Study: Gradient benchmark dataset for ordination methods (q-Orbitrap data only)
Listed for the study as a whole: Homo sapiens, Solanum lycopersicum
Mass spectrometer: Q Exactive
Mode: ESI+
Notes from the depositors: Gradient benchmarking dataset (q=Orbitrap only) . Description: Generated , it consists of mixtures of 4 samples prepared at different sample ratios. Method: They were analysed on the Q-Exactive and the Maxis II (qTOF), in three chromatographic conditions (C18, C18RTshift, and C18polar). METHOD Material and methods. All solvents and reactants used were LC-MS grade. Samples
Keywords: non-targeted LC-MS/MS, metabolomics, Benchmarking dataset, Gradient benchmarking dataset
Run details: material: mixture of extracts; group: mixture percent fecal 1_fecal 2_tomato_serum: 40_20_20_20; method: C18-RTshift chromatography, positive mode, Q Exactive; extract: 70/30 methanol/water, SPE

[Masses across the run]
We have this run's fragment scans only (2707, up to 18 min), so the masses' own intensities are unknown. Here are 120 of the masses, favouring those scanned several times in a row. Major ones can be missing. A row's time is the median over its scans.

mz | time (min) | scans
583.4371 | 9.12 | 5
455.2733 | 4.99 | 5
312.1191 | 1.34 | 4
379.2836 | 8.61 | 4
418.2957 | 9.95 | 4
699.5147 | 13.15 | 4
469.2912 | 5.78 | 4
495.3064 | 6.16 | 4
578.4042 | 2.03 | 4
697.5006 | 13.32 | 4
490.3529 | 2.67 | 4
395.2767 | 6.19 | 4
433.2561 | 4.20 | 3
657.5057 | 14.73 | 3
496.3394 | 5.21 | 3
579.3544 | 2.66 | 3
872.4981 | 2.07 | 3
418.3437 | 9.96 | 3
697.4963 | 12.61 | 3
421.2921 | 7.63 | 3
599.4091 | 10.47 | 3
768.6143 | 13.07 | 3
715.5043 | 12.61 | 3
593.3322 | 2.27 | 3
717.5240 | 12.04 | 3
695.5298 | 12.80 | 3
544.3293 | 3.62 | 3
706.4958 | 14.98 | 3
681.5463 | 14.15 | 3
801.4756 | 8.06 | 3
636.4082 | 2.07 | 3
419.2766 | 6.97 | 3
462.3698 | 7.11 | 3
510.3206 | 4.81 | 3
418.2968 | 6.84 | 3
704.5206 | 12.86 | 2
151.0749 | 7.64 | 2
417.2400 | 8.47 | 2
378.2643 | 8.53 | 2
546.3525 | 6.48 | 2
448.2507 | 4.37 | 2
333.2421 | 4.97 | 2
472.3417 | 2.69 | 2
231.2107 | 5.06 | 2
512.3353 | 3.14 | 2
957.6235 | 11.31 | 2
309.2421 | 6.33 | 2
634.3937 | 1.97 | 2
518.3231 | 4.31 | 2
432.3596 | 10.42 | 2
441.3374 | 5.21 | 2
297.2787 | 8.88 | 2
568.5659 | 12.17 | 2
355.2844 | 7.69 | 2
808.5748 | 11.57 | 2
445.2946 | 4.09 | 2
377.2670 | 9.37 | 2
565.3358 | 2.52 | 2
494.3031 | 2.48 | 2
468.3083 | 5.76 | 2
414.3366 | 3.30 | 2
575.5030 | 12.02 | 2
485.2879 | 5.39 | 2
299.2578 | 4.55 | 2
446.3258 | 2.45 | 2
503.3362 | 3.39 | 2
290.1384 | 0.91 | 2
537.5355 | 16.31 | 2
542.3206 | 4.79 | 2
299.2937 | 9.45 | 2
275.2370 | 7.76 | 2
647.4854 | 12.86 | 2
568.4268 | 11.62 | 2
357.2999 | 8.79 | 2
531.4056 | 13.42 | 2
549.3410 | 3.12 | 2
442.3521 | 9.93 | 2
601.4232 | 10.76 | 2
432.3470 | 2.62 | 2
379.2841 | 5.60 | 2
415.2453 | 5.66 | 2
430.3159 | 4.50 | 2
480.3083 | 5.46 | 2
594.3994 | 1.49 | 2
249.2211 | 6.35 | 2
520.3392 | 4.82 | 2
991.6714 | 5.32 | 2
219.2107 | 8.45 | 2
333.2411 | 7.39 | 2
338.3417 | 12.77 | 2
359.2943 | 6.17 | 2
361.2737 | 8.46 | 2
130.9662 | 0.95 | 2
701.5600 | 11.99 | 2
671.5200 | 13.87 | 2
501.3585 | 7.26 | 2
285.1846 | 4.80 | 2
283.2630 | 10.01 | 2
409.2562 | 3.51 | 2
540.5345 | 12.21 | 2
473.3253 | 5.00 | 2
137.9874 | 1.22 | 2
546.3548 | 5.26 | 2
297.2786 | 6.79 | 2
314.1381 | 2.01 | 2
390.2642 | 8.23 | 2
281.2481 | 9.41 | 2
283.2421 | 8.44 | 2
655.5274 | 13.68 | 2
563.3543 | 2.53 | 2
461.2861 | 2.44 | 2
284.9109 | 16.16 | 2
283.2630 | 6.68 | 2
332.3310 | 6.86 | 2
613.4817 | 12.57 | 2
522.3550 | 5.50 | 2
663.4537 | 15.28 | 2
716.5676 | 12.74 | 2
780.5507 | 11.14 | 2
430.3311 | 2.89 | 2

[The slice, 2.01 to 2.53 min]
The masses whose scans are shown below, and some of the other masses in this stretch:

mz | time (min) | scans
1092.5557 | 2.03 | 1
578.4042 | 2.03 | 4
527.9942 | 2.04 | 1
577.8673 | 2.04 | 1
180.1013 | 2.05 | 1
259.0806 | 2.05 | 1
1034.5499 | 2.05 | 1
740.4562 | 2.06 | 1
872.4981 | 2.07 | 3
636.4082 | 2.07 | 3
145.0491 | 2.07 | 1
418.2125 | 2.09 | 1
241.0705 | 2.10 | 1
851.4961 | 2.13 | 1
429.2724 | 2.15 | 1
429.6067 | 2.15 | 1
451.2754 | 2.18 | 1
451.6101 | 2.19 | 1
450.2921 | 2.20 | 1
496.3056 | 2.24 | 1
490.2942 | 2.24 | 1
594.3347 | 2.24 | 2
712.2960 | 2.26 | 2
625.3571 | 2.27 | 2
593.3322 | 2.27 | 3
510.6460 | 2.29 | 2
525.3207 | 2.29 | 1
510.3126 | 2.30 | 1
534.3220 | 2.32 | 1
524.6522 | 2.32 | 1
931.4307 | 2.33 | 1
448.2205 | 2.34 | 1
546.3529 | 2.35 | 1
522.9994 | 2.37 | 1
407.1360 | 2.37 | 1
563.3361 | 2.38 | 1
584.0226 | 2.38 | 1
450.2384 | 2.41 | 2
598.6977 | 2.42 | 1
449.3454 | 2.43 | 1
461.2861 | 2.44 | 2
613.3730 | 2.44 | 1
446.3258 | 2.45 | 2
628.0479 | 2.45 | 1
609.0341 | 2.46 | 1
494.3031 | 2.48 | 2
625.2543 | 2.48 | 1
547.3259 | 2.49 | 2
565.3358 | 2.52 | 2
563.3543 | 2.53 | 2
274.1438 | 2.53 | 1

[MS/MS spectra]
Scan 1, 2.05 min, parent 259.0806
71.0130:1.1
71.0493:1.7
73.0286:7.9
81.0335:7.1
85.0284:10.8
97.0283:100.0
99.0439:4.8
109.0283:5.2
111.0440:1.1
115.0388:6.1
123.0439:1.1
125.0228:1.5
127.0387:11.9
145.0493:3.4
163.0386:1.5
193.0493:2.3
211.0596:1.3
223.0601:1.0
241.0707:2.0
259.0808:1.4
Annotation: Composition C11H15O7+; not identified further. (p = 1.00).
Peaks: 259.0808 = C11H15O7+ precursor; 127.0387 = C6H7O3+ (C5H8O4 lost); 115.0388 = C5H7O3+ (C6H8O4 lost); 109.0283 = C6H5O2+ (C5H10O5 lost); 99.0439 = C5H7O2+ (C6H8O5 lost); 97.0283 = C5H5O2+ (C6H10O5 lost); 85.0284 = C4H5O2+ (C7H10O5 lost); 81.0335 = C5H5O+ (C6H10O6 lost); 73.0286 = C3H5O2+ (C8H10O5 lost)

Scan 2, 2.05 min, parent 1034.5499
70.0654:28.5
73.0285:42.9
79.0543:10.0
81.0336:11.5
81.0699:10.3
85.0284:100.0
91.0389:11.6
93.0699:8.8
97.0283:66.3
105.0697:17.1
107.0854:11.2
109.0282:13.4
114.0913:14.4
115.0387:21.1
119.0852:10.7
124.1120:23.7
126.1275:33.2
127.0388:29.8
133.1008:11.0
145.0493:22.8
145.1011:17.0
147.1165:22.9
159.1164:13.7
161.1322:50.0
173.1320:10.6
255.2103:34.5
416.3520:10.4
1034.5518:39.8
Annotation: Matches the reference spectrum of Tomatine. Formula C50H83NO21, ion [M+H]+, structure OC1C(OC2C(OC3C(CO)OC(OC4CCC5(C)C(CCC6C5CCC5(C)C6CC6OC7(CCC(C)CN7)C(C)C65)C4)C(O)C3O)OC(CO)C(O)C2OC2OCC(O)C(O)C2O)OC(CO)C(O)C1O. Regioisomers cannot be ruled out by MS2.
Peaks: 1034.5518 = C50H84NO21+ precursor; 416.3520 = C27H46NO2+; 255.2103 = C19H27+; 173.1320 = C13H17+; 161.1322 = C12H17+; 159.1164 = C12H15+; 147.1165 = C11H15+; 145.1011 = C11H13+; 145.0493 = C6H9O4+; 127.0388 = C6H7O3+; 126.1275 = C8H16N+; 124.1120 = C8H14N+; 119.0852 = C9H11+; 115.0387 = C5H7O3+; 114.0913 = C6H12NO+; 109.0282 = C6H5O2+; 107.0854 = C8H11+; 105.0697 = C8H9+; 97.0283 = C5H5O2+; 93.0699 = C7H9+; 91.0389 = C3H7O3+; 85.0284 = C4H5O2+; 81.0699 = C6H9+; 81.0336 = C5H5O+; 79.0543 = C6H7+; 73.0285 = C3H5O2+; 70.0654 = C4H8N+

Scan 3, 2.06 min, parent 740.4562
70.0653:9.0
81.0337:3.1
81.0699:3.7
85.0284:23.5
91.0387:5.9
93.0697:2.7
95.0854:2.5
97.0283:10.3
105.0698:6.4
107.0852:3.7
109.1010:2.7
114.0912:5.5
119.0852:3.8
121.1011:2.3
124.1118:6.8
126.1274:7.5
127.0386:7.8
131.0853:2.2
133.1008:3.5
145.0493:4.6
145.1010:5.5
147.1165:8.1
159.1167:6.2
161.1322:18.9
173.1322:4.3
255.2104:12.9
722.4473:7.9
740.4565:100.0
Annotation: Likely formula C39H65NO12 ([M+H]+, ion C39H66NO12+). (p = 0.99). Class: Steroids and steroid derivatives.
Peaks: 740.4565 = C39H66NO12+ precursor; 722.4473 = C39H64NO11+ (H2O lost); 255.2104 = C19H27+; 173.1322 = C13H17+; 161.1322 = C12H17+; 159.1167 = C12H15+; 147.1165 = C11H15+; 145.1010 = C11H13+; 145.0493 = C6H9O4+; 131.0853 = C10H11+; 127.0386 = C6H7O3+; 126.1274 = C8H16N+; 124.1118 = C8H14N+; 119.0852 = C9H11+; 114.0912 = C6H12NO+; 109.1010 = C8H13+; 107.0852 = C8H11+; 105.0698 = C8H9+; 97.0283 = C5H5O2+; 95.0854 = C7H11+; 93.0697 = C7H9+; 91.0387 = C3H7O3+; 85.0284 = C4H5O2+; 81.0699 = C6H9+; 81.0337 = C5H5O+; 70.0653 = C4H8N+

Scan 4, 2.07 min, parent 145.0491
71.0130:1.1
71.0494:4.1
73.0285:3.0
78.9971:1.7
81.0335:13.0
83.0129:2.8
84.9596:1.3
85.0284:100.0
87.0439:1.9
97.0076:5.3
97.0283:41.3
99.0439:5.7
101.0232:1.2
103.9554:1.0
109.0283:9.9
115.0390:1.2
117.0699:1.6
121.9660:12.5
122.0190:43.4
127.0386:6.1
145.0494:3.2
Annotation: Composition C6H9O4+; not identified further. Possibly formed in the source. (p = 1.00).
Peaks: 145.0494 = C6H9O4+ precursor; 127.0386 = C6H7O3+ (H2O lost); 109.0283 = C6H5O2+ (2 H2O lost); 99.0439 = C5H7O2+ (CH2O2 lost); 97.0283 = C5H5O2+ (CH4O2 lost); 85.0284 = C4H5O2+ (C2H4O2 lost); 81.0335 = C5H5O+ (CH2O2 + H2O lost); 71.0494 = C4H7O+ (C2H2O3 lost)

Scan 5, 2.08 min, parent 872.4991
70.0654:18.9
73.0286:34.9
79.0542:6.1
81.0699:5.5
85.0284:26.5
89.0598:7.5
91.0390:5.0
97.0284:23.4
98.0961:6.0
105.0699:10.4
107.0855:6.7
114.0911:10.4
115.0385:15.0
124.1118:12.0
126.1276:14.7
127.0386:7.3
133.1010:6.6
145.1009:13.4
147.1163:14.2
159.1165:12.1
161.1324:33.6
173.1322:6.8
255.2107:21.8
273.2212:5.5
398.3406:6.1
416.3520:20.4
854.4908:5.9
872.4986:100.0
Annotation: Likely formula C44H73NO16 ([M+H]+, ion C44H74NO16+). (p = 0.99). Class: Steroids and steroid derivatives.
Structure candidates for C44H73NO16 [M+H]+, most likely first: CC1CCC2(NC1)OC1CC3C4CCC5CC(OC6OC(CO)C(OC7OC(CO)C(O)C(OC8OCC(O)C(O)C8O)C7O)C(O)C6O)CCC5(C)C4CCC3(C)C1C2C 9%; CC1CCC2(NC1)OC1CC3C4CCC5CC(OC6OC(CO)C(OC7OC(CO)C(O)C(O)C7OC7OCC(O)C(O)C7O)C(O)C6O)CCC5(C)C4CCC3(C)C1C2C 5%; CC1CCC2(NC1)OC1CC3C4CCC5CC(OC6OC(CO)C(O)C(OC7OCC(O)C(O)C7O)C6OC6OC(CO)C(O)C(O)C6O)CCC5(C)C4CCC3(C)C1C2C (in silico) 3%; other 83%
Peaks: 872.4986 = C44H74NO16+ precursor; 854.4908 = C44H72NO15+ (H2O lost); 416.3520 = C27H46NO2+; 398.3406 = C27H44NO+; 273.2212 = C19H29O+; 255.2107 = C19H27+; 173.1322 = C13H17+; 161.1324 = C12H17+; 159.1165 = C12H15+; 147.1163 = C11H15+; 145.1009 = C11H13+; 127.0386 = C6H7O3+; 126.1276 = C8H16N+; 124.1118 = C8H14N+; 115.0385 = C5H7O3+; 114.0911 = C6H12NO+; 107.0855 = C8H11+; 105.0699 = C8H9+; 98.0961 = C6H12N+; 97.0284 = C5H5O2+; 91.0390 = C3H7O3+; 89.0598 = C4H9O2+; 85.0284 = C4H5O2+; 81.0699 = C6H9+; 79.0542 = C6H7+; 73.0286 = C3H5O2+; 70.0654 = C4H8N+

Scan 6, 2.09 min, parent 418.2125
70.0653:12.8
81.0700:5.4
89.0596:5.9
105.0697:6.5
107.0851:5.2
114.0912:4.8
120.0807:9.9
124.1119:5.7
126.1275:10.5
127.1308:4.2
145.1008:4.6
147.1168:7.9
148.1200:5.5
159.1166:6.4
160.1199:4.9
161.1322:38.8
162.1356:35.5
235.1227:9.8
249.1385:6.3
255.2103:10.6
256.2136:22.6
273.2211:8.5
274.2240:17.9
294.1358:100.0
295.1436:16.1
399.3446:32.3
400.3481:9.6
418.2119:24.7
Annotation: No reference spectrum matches. Candidate ion formulas, none certain: C25H28N3O3+ 0.44. By mass alone: 161.1322 C12H17+, 159.1166 C12H15+, 147.1168 C11H15+, 126.1275 C8H16N+, 124.1119 C8H14N+, 120.0807 C8H10N+, 107.0851 C8H11+, 105.0697 C8H9+, 89.0596 C4H9O2+, 81.0700 C6H9+, 70.0653 C4H8N+.

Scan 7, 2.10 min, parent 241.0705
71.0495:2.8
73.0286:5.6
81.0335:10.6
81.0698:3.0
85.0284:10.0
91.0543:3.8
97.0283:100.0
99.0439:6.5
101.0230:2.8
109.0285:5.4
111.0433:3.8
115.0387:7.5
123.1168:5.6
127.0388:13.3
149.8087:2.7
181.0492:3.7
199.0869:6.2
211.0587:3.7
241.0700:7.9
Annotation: Composition C11H13O6+; not identified further. (p = 0.99).
Peaks: 241.0700 = C11H13O6+ precursor; 127.0388 = C6H7O3+ (C5H6O3 lost); 115.0387 = C5H7O3+ (C6H6O3 lost); 109.0285 = C6H5O2+ (C5H8O4 lost); 99.0439 = C5H7O2+ (C6H6O4 lost); 97.0283 = C5H5O2+ (C6H8O4 lost); 85.0284 = C4H5O2+ (C7H8O4 lost); 81.0335 = C5H5O+ (C6H8O5 lost); 73.0286 = C3H5O2+ (C8H8O4 lost)

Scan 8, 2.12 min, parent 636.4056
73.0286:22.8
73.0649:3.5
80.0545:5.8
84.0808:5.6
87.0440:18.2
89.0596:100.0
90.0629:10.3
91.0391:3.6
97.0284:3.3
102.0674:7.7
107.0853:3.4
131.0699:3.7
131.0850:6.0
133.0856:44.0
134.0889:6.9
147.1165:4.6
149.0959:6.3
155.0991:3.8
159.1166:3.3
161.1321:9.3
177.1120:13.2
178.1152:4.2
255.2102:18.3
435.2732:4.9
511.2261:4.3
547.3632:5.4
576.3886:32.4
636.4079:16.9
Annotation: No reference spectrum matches. Formula: undetermined. By mass alone: 161.1321 C12H17+, 149.0959 C10H13O+, 131.0850 C10H11+, 89.0596 C4H9O2+, 87.0440 C4H7O2+, 84.0808 C5H10N+, 73.0286 C3H5O2+.

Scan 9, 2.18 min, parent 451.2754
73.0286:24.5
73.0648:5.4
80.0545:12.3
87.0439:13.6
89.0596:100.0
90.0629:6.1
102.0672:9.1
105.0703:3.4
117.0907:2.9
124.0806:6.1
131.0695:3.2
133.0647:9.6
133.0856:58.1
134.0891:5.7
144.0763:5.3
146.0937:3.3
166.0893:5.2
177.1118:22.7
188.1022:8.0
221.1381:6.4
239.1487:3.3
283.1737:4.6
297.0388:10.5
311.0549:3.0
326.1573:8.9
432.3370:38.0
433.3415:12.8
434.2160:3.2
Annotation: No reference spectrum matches. Formula: undetermined. By mass alone: 144.0763 C5H10N3O2+, 89.0596 C4H9O2+, 87.0439 C4H7O2+, 73.0648 C4H9O+, 73.0286 C3H5O2+.

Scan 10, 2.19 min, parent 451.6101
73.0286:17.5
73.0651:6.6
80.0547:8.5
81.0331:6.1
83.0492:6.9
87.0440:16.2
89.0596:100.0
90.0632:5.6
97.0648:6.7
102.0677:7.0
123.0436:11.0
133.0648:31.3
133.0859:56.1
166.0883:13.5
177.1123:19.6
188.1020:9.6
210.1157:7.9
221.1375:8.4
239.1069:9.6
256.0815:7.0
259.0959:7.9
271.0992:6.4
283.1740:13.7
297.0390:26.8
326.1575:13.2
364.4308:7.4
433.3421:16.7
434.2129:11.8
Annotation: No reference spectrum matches. Formula: undetermined. By mass alone: 123.0436 C7H7O2+, 97.0648 C6H9O+, 89.0596 C4H9O2+, 87.0440 C4H7O2+, 83.0492 C5H7O+, 81.0331 C5H5O+, 73.0651 C4H9O+, 73.0286 C3H5O2+.

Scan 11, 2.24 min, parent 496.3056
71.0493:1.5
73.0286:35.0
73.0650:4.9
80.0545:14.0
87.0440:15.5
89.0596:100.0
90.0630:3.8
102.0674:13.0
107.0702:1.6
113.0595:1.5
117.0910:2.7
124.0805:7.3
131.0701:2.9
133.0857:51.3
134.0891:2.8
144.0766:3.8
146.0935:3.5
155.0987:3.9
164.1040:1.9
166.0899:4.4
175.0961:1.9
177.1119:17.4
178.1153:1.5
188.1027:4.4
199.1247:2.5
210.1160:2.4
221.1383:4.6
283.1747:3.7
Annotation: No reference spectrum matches. Formula: undetermined. By mass alone: 89.0596 C4H9O2+, 87.0440 C4H7O2+, 73.0286 C3H5O2+.

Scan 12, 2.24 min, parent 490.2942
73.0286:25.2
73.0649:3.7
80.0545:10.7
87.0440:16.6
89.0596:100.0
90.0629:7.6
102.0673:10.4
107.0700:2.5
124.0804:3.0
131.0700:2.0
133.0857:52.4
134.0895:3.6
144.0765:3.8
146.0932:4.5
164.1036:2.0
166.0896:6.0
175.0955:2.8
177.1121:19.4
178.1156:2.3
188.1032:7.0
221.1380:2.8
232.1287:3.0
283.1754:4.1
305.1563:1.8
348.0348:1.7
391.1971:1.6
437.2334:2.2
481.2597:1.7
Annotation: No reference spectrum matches. Candidate ion formulas, none certain: C23H44N3O6S+ 0.15. By mass alone: 89.0596 C4H9O2+, 87.0440 C4H7O2+, 73.0286 C3H5O2+.

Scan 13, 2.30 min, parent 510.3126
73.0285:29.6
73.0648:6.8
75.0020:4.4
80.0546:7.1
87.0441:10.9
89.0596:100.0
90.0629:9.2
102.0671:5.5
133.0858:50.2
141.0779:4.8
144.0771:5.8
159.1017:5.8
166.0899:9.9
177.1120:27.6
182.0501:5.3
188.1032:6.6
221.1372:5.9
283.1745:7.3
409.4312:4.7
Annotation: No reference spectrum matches. Formula: undetermined. By mass alone: 159.1017 C8H15O3+, 144.0771 C5H10N3O2+, 89.0596 C4H9O2+, 87.0441 C4H7O2+, 73.0648 C4H9O+, 73.0285 C3H5O2+.

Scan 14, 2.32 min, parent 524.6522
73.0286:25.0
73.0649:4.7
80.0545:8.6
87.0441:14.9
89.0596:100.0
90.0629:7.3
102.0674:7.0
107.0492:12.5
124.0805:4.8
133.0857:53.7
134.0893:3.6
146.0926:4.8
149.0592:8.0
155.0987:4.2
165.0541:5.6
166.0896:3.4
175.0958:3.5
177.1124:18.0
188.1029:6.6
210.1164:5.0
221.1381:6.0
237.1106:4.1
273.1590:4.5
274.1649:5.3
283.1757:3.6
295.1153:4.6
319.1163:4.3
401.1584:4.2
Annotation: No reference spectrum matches. Formula: undetermined. By mass alone: 107.0492 C7H7O+, 89.0596 C4H9O2+, 87.0441 C4H7O2+, 73.0286 C3H5O2+.

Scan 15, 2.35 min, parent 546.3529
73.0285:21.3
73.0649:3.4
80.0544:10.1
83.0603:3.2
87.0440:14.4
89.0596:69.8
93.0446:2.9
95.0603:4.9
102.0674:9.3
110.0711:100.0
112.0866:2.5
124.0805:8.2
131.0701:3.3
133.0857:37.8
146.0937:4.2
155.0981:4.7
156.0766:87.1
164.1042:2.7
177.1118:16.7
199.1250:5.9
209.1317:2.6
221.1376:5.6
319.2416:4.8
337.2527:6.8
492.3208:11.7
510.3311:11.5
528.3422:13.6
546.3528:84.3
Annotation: C30H47N3O6, [M+H]+: His-CA or an isomer (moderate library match). CC(CCC(=O)NC(Cc1c[nH]cn1)C(=O)O)C1CCC2C3C(O)CC4CC(O)CCC4(C)C3CC(O)C12C The isomer His-bMCA (CC(CCC(=O)NC(Cc1c[nH]cn1)C(=O)O)C1CCC2C3C(O)C(O)C4CC(O)CCC4(C)C3CCC12C) fits about as well.
Peaks: 546.3528 = C30H48N3O6+ precursor; 528.3422 = C30H46N3O5+ (H2O lost); 510.3311 = C30H44N3O4+ (2 H2O lost); 492.3208 = C30H42N3O3+ (3 H2O lost); 337.2527 = C24H33O+; 319.2416 = C24H31+; 209.1317 = C16H17+; 156.0766 = C6H10N3O2+; 112.0866 = C5H10N3+; 110.0711 = C5H8N3+; 95.0603 = C5H7N2+; 93.0446 = C5H5N2+; 83.0603 = C4H7N2+

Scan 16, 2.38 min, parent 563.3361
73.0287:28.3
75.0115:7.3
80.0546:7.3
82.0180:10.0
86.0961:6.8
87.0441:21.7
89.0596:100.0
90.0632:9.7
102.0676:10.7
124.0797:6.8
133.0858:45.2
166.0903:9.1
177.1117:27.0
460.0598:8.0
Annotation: Likely formula C23H47NO13 ([M+NH4]+, ion C23H51N2O13+). (p = 0.81).
Structure candidates for C23H47NO13 [M+NH4]+, most likely first: NC(=O)OCCOCCOCCOCCOCCOCCOCCOCCOCCOCCOCCO (in silico) 21%; other 79%
Peaks: 177.1117 = C8H17O4+; 89.0596 = C4H9O2+; 87.0441 = C4H7O2+; 86.0961 = C5H12N+; 73.0287 = C3H5O2+

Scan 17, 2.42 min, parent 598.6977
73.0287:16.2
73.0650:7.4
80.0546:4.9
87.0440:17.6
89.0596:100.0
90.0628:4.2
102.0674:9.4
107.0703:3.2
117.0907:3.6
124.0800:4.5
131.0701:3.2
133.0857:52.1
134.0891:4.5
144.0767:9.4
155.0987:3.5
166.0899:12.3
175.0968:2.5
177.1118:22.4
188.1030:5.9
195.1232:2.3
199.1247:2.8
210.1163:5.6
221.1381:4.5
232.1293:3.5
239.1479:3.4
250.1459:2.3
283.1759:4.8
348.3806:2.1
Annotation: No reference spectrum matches. Formula: undetermined. By mass alone: 144.0767 C5H10N3O2+, 89.0596 C4H9O2+, 87.0440 C4H7O2+, 73.0650 C4H9O+, 73.0287 C3H5O2+.

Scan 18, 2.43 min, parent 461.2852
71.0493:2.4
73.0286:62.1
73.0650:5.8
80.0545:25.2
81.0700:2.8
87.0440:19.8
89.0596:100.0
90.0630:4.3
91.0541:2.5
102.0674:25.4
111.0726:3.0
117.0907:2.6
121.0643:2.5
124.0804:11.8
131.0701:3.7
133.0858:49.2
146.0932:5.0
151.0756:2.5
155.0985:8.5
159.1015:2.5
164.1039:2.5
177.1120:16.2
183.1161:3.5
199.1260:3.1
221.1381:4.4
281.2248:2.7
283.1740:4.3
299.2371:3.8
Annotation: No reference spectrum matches. Candidate ion formulas, none certain: C22H41N2O8+ 0.27. By mass alone: 89.0596 C4H9O2+, 87.0440 C4H7O2+, 73.0650 C4H9O+, 73.0286 C3H5O2+.

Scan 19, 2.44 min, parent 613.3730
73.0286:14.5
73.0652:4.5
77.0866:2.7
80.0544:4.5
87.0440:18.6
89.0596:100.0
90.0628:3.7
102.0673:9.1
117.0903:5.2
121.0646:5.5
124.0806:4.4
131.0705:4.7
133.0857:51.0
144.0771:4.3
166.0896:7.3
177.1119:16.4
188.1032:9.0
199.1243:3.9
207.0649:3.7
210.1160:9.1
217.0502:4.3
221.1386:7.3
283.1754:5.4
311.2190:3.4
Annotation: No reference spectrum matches. Formula: undetermined. By mass alone: 121.0646 C8H9O+, 89.0596 C4H9O2+, 87.0440 C4H7O2+, 73.0286 C3H5O2+.

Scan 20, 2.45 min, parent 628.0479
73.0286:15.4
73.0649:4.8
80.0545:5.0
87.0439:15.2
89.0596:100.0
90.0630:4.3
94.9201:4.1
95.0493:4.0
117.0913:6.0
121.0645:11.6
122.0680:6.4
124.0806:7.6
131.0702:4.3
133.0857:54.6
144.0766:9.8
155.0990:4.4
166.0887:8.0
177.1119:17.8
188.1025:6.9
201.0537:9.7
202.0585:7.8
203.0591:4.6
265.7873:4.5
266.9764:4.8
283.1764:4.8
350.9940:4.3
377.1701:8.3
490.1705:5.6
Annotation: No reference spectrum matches. Formula: undetermined. By mass alone: 144.0766 C5H10N3O2+, 121.0645 C8H9O+, 117.0913 C6H13O2+, 89.0596 C4H9O2+, 87.0439 C4H7O2+, 73.0286 C3H5O2+.

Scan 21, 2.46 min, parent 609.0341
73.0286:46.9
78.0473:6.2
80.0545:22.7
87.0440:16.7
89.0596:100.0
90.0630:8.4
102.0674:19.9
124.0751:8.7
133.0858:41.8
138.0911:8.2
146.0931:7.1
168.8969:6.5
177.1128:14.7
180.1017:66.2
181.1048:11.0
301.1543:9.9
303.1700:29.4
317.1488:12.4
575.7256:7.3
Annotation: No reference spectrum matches. Formula: undetermined. By mass alone: 138.0911 C8H12NO+, 124.0751 C7H10NO+, 89.0596 C4H9O2+, 87.0440 C4H7O2+, 73.0286 C3H5O2+.

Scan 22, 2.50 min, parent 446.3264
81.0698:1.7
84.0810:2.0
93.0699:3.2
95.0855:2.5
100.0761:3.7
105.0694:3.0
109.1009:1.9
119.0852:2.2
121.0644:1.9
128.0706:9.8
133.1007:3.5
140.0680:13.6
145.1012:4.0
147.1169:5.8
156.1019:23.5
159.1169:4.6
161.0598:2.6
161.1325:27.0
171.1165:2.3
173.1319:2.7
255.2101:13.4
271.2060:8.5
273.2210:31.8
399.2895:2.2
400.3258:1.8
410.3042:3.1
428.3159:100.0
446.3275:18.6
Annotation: Composition C27H44NO4+; not identified further. (p = 1.00). Class: Steroids and steroid derivatives.
Peaks: 446.3275 = C27H44NO4+ precursor; 428.3159 = C27H42NO3+ (H2O lost); 273.2210 = C19H29O+ (C8H15NO3 lost); 271.2060 = C19H27O+ (C8H17NO3 lost); 255.2101 = C19H27+ (C8H17NO4 lost); 161.1325 = C12H17+; 159.1169 = C12H15+; 156.1019 = C8H14NO2+; 147.1169 = C11H15+; 128.0706 = C6H10NO2+

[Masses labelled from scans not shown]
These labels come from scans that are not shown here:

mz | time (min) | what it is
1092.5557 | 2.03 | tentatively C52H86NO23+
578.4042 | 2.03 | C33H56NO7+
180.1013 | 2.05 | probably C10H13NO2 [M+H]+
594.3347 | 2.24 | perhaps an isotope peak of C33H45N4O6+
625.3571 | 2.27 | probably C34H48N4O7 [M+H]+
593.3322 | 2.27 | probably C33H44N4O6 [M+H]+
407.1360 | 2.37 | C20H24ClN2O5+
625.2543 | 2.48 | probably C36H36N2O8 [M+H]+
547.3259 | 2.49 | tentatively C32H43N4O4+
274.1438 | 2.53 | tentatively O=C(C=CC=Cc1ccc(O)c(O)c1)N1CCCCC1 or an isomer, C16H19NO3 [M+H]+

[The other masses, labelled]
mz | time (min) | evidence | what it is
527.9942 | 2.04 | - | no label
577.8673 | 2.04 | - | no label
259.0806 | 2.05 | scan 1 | C11H15O7+
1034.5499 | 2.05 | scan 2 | putatively Tomatine or an isomer, C50H83NO21 [M+H]+
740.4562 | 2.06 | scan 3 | probably C39H65NO12 [M+H]+
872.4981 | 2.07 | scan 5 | probably C44H73NO16 [M+H]+
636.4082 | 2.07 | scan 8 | no label
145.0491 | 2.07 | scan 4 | C6H9O4+
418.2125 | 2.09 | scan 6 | no label
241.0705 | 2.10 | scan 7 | C11H13O6+
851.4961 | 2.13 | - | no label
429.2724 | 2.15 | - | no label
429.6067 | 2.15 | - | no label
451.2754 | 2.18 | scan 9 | no label
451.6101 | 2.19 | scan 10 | no label
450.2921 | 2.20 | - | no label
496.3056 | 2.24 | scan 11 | no label
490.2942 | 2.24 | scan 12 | no label
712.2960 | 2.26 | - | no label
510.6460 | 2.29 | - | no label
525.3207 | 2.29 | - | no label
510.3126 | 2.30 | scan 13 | no label
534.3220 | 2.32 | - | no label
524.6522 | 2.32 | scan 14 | no label
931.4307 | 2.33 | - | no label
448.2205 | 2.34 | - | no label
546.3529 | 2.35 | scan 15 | tentatively His-CA or an isomer, C30H47N3O6 [M+H]+
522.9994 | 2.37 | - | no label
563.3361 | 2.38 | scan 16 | probably C23H47NO13 [M+NH4]+
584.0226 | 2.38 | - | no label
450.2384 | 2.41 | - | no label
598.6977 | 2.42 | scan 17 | no label
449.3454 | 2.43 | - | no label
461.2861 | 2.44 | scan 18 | no label
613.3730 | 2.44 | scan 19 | no label
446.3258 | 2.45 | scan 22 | C27H44NO4+
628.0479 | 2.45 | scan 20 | no label
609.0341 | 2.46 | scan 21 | no label
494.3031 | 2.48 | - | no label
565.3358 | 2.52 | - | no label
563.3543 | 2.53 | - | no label